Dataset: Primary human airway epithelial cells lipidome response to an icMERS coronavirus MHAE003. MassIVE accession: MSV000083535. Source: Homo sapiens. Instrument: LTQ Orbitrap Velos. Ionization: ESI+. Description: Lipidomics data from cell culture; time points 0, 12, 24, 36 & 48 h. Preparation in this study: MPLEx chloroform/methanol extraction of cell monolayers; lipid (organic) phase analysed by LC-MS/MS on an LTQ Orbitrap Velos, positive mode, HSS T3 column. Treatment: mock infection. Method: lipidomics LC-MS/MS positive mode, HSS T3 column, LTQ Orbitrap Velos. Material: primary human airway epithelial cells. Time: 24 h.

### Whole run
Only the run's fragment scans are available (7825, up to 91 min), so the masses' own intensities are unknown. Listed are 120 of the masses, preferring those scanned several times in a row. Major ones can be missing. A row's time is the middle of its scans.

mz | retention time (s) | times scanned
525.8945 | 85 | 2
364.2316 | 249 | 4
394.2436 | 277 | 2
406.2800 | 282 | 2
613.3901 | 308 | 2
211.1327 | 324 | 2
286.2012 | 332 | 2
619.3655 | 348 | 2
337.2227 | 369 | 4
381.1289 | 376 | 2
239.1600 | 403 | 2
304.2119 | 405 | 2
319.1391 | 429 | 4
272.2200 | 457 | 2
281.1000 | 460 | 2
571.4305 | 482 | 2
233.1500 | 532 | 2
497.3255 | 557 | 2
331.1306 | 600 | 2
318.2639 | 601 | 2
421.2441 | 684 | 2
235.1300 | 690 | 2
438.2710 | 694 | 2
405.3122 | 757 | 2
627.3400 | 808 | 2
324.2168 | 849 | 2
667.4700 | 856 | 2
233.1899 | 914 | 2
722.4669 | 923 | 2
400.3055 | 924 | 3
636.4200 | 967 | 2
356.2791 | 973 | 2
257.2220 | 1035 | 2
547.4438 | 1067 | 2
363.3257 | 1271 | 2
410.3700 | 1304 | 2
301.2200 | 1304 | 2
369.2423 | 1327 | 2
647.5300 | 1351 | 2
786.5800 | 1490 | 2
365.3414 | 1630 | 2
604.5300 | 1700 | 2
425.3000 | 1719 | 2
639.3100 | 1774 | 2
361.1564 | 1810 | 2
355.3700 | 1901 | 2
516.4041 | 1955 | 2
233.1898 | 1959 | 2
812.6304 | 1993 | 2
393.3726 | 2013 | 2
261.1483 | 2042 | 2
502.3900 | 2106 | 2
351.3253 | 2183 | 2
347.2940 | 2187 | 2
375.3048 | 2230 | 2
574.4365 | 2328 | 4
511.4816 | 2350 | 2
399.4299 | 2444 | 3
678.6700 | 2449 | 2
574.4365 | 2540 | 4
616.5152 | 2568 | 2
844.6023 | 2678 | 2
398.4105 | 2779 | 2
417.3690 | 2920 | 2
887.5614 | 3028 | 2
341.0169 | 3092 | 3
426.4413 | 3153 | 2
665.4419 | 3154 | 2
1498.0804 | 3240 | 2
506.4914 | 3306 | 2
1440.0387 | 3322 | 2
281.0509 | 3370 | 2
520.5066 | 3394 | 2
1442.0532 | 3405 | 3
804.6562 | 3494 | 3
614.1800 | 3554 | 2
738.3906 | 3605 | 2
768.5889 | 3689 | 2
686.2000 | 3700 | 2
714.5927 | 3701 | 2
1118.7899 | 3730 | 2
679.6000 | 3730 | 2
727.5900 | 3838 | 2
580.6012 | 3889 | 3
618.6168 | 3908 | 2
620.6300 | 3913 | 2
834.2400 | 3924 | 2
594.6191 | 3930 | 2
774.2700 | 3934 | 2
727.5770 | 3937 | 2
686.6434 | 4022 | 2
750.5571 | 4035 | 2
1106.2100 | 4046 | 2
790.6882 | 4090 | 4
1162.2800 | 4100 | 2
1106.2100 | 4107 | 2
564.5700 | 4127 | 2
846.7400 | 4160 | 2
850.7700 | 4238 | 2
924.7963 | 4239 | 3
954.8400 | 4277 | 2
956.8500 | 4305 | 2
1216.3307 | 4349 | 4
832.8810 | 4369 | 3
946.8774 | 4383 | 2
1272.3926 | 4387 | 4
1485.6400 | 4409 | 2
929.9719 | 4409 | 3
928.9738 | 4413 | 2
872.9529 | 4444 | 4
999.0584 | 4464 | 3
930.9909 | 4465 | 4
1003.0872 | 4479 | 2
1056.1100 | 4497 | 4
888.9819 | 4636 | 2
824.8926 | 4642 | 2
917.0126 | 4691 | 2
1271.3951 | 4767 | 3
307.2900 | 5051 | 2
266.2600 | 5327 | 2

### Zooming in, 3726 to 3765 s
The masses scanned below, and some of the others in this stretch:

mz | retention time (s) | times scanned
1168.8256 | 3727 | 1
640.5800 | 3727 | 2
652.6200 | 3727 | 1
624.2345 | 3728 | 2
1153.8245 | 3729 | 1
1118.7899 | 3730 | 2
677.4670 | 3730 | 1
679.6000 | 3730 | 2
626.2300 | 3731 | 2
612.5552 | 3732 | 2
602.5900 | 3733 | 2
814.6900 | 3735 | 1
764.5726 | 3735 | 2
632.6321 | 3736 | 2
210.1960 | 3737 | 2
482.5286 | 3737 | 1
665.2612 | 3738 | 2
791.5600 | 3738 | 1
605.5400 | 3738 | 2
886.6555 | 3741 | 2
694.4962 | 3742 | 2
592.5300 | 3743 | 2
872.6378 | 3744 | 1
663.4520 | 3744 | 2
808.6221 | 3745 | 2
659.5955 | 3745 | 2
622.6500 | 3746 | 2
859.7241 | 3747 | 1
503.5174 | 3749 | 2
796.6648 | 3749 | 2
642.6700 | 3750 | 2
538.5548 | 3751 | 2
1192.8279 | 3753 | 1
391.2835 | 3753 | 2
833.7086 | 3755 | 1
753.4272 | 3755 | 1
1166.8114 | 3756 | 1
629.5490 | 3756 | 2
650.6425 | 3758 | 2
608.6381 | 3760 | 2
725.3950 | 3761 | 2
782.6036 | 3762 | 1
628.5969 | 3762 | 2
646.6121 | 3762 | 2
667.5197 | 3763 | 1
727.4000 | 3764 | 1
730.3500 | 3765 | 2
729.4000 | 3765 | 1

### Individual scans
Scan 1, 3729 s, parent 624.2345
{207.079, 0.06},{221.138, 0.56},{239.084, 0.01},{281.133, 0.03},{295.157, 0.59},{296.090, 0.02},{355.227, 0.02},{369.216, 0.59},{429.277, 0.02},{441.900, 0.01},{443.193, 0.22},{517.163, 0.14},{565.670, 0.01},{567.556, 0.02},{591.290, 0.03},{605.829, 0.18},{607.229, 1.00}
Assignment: Reads as siloxane background ion. This scan alone may not settle the call. Confidence 0.93.

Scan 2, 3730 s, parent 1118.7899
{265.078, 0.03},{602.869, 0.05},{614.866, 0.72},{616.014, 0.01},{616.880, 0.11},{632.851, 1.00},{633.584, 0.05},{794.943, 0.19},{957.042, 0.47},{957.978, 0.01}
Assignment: Ion formula C60H112NO17+; adduct and structure open. This scan alone may not settle the call. Much of the strong signal is not assigned to this ion.

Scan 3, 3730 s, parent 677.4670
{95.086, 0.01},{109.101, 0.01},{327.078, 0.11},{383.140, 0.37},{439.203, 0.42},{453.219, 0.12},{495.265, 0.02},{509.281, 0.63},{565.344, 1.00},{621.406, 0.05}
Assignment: Ion formula probably C43H66O4P+. Confidence 0.52.
Peak assignments: 327.078 = C18H16O4P+; 383.140 = C22H24O4P+; 439.203 = C26H32O4P+; 453.219 = C27H34O4P+; 509.281 = C31H42O4P+; 565.344 = C35H50O4P+; 621.406 = C39H58O4P+ loss of C4H8

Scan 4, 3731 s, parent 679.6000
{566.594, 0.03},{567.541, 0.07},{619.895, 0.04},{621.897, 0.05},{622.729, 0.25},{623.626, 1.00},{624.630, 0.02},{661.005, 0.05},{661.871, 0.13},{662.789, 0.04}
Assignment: Reads as inorganic or metal-containing ion. Confidence 0.80.

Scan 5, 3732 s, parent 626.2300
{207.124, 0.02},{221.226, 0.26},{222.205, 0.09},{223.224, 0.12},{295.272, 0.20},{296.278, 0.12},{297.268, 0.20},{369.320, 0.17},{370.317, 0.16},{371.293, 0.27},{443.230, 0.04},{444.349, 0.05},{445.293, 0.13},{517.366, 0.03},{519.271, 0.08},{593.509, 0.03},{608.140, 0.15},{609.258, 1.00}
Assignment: Reads as siloxane background ion. This scan alone may not settle the call. Confidence 0.93.

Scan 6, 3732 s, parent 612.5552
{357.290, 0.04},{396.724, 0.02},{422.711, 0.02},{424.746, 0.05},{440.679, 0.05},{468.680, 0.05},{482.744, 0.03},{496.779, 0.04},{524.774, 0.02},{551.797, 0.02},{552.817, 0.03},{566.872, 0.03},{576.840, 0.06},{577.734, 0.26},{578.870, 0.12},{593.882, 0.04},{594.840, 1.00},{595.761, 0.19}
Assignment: Ion formula probably C37H74NO5+. This scan alone may not settle the call. Much of the strong signal is not assigned to this ion.

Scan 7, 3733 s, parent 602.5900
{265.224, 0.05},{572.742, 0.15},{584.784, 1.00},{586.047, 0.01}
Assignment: Ion formula probably C40H76NO2+. This scan alone may not settle the call. Much of the strong signal is not assigned to this ion.

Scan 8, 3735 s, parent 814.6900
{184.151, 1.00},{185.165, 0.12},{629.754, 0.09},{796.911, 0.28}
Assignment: Ion formula probably C51H92NO6+. Much of the strong signal is not assigned to this ion.

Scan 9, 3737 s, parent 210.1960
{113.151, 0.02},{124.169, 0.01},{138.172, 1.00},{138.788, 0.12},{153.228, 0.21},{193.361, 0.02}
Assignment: Ion formula C12H24N3+; adduct and structure open. This scan alone may not settle the call. Much of the strong signal is not assigned to this ion.

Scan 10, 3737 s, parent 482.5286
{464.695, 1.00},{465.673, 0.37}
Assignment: Ion formula C32H68NO+; adduct and structure open. This scan alone may not settle the call.

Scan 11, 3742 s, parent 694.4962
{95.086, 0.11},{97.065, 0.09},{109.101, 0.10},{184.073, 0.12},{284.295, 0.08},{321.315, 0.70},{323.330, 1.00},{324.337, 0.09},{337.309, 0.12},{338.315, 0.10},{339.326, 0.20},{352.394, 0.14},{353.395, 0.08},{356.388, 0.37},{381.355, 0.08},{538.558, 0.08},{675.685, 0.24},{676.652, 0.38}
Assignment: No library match. No formula scored well. By mass alone: 109.101 C8H13+, 95.086 C7H11+.

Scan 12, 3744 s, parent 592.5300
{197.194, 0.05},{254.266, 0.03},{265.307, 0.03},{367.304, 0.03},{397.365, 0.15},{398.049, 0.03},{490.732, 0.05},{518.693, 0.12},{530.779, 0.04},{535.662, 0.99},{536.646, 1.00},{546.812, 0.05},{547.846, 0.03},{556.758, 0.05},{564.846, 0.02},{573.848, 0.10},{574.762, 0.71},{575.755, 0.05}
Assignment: Reads as inorganic or metal-containing ion. This scan alone may not settle the call. Confidence 0.78.

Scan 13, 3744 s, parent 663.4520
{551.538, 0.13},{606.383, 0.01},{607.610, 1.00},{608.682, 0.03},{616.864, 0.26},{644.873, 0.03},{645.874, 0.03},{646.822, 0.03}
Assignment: Ion formula C42H64O4P+; adduct and structure open. This scan alone may not settle the call. Much of the strong signal is not assigned to this ion.

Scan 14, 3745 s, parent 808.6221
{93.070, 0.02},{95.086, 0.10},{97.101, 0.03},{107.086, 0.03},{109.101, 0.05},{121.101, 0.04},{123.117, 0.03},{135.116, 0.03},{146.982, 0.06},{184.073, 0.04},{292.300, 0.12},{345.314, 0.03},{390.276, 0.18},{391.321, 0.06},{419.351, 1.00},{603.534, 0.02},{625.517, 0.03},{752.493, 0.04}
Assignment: Ion formula probably C47H87NO7P+. Confidence 0.83. Likely class: Glycerophospholipids.
Peak assignments: 95.086 = C7H11+; 109.101 = C8H13+; 121.101 = C9H13+; 184.073 = C5H15NO4P+; 292.300 = C20H38N+; 391.321 = C25H43O3+; 419.351 = C27H47O3+

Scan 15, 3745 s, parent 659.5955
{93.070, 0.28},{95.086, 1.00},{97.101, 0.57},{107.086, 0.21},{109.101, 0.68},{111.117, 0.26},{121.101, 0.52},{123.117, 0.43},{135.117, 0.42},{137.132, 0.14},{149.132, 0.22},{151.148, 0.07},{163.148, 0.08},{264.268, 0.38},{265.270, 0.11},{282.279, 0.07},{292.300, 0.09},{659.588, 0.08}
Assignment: Likely formula C43H80O5 ([M+H-H2O]+, ion C43H79O4+). Confidence 0.90. Likely class: Glycerolipids.
Peak assignments: 93.070 = C7H9+; 95.086 = C7H11+; 97.101 = C7H13+; 107.086 = C8H11+; 109.101 = C8H13+; 111.117 = C8H15+; 121.101 = C9H13+; 123.117 = C9H15+; 135.117 = C10H15+; 137.132 = C10H17+; 149.132 = C11H17+; 151.148 = C11H19+; 163.148 = C12H19+

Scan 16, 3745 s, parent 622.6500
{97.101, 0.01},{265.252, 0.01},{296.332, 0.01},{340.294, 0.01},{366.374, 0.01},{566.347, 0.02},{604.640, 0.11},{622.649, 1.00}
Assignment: Ion formula probably C41H84NO2+. Confidence 0.51.
Peak assignments: 97.101 = C7H13+; 265.252 = C18H33O+; 296.332 = C20H42N+; 366.374 = C24H48NO+; 604.640 = C41H82NO+ loss of H2O; 622.649 = C41H84NO2+ (precursor)

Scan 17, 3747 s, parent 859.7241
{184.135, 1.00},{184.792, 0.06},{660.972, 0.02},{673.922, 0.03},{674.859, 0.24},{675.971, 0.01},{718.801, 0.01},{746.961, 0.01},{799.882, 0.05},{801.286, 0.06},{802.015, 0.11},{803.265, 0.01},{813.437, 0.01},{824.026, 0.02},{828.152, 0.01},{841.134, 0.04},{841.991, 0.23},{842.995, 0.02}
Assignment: Ion formula probably C49H100N2O7P+. This scan alone may not settle the call.

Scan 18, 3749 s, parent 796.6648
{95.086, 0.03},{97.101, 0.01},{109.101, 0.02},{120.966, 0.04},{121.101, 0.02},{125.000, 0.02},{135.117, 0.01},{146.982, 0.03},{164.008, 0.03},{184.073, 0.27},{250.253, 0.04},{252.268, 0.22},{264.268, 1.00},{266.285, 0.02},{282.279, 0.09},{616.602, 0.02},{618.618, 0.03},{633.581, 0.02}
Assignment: Level 3: HexCer 18:1;O2/23:1 | C47H89NO8 | [M+H]+.
Peak assignments: 250.253 = C17H32N+; 252.268 = C17H34N+; 264.268 = C18H34N+; 282.279 = C18H36NO+

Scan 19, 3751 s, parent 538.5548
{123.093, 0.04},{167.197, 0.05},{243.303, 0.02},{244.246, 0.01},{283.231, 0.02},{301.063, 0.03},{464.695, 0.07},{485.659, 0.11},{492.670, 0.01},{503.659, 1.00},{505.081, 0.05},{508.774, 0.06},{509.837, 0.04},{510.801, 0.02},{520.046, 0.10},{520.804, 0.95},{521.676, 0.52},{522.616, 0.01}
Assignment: Ion formula C35H72NO2+; adduct and structure open. This scan alone may not settle the call.

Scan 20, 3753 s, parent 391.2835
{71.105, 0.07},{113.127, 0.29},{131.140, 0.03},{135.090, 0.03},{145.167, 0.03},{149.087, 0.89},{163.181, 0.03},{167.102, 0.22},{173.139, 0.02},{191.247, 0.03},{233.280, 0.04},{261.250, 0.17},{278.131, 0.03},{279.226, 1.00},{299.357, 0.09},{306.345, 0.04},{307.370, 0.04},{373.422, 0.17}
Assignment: Ion formula C24H39O4+; adduct and structure open. This scan alone may not settle the call. Much of the strong signal is not assigned to this ion.

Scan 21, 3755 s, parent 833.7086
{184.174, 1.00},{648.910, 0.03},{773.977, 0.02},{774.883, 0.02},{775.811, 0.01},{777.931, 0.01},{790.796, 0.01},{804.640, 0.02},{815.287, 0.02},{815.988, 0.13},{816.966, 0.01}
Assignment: Ion formula probably C47H98N2O7P+. This scan alone may not settle the call. Much of the strong signal is not assigned to this ion.

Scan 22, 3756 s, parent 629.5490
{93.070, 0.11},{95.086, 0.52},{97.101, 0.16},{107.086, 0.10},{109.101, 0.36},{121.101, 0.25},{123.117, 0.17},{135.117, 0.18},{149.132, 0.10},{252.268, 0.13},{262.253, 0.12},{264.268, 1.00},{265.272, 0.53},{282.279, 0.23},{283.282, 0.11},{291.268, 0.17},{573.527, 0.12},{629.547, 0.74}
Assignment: Reads as inorganic or metal-containing ion. This scan alone may not settle the call. Confidence 0.77.

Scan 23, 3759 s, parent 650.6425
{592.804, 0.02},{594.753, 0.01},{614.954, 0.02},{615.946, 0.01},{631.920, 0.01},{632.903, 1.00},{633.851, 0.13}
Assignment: Ion formula probably C42H84NO3+. Much of the strong signal is not assigned to this ion.

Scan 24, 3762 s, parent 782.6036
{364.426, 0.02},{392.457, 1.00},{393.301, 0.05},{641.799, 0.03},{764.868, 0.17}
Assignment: Ion formula probably C45H85NO7P+. Much of the strong signal is not assigned to this ion.

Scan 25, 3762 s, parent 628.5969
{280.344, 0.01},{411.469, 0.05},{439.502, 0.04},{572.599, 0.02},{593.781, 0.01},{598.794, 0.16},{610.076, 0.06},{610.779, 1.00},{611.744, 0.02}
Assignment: Ion formula C42H78NO2+; adduct and structure open. This scan alone may not settle the call. Much of the strong signal is not assigned to this ion.

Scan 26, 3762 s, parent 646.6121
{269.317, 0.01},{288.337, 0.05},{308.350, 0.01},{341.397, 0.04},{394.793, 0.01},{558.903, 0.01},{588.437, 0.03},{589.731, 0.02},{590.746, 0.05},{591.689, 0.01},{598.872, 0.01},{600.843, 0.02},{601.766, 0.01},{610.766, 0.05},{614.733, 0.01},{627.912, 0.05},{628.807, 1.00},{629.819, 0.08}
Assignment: Ion formula C42H80NO3+; adduct and structure open. This scan alone may not settle the call.

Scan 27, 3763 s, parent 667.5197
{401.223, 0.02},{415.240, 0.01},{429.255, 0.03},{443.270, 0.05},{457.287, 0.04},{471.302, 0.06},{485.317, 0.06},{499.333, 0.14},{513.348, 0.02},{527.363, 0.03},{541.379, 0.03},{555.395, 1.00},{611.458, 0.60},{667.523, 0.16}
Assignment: Ion formula probably C43H72O3P+. Confidence 0.51.
Peak assignments: 443.270 = C27H40O3P+; 457.287 = C28H42O3P+; 471.302 = C29H44O3P+; 485.317 = C30H46O3P+; 499.333 = C31H48O3P+; 555.395 = C35H56O3P+; 611.458 = C39H64O3P+ loss of C4H8; 667.523 = C43H72O3P+ (precursor)

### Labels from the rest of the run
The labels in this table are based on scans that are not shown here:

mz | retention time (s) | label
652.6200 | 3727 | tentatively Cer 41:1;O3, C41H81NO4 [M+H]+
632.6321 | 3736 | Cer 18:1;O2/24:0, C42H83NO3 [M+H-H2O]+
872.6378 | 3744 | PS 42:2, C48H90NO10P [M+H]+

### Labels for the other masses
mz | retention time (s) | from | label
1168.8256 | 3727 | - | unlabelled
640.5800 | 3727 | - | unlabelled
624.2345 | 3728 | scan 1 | probably a siloxane background ion
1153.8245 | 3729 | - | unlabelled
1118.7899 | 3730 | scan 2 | probably C60H112NO17+ (the spectrum may be mixed)
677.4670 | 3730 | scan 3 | tentatively C43H66O4P+
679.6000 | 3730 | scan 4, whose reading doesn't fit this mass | unlabelled
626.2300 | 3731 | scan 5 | probably a siloxane background ion
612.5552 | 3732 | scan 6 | tentatively C37H74NO5+ (the spectrum may be mixed)
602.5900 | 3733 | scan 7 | tentatively C40H76NO2+ (the spectrum may be mixed)
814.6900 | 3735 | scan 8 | tentatively C51H92NO6+ (the spectrum may be mixed)
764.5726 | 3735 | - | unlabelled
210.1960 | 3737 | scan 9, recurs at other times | probably C12H24N3+ (the spectrum may be mixed) (perhaps background, or a peak's tail)
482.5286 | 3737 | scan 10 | probably C32H68NO+
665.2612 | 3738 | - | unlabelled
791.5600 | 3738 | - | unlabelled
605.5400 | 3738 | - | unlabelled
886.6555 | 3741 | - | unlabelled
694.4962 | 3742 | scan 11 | unlabelled
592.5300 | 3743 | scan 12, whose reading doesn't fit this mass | unlabelled
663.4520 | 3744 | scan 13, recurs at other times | probably C42H64O4P+ (the spectrum may be mixed) (perhaps background, or a peak's tail)
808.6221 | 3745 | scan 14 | tentatively C47H87NO7P+
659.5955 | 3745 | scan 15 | probably C43H80O5 [M+H-H2O]+
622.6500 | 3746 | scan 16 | tentatively C41H84NO2+
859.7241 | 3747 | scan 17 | tentatively C49H100N2O7P+
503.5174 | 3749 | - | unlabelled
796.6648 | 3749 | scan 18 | HexCer 18:1;O2/23:1, C47H89NO8 [M+H]+
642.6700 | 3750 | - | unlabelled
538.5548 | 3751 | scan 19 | probably C35H72NO2+
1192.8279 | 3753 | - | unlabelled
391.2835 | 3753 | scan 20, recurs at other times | probably C24H39O4+ (the spectrum may be mixed) (perhaps background, or a peak's tail)
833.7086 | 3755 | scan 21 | tentatively C47H98N2O7P+ (the spectrum may be mixed)
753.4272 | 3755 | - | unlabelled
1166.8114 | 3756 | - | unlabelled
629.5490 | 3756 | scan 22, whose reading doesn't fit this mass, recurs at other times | unlabelled (perhaps background, or a peak's tail)
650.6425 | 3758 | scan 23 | tentatively C42H84NO3+ (the spectrum may be mixed)
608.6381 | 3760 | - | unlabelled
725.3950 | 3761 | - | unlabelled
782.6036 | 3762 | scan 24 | tentatively C45H85NO7P+ (the spectrum may be mixed)
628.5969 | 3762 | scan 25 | probably C42H78NO2+ (the spectrum may be mixed)
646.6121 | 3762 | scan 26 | probably C42H80NO3+
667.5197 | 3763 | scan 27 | tentatively C43H72O3P+
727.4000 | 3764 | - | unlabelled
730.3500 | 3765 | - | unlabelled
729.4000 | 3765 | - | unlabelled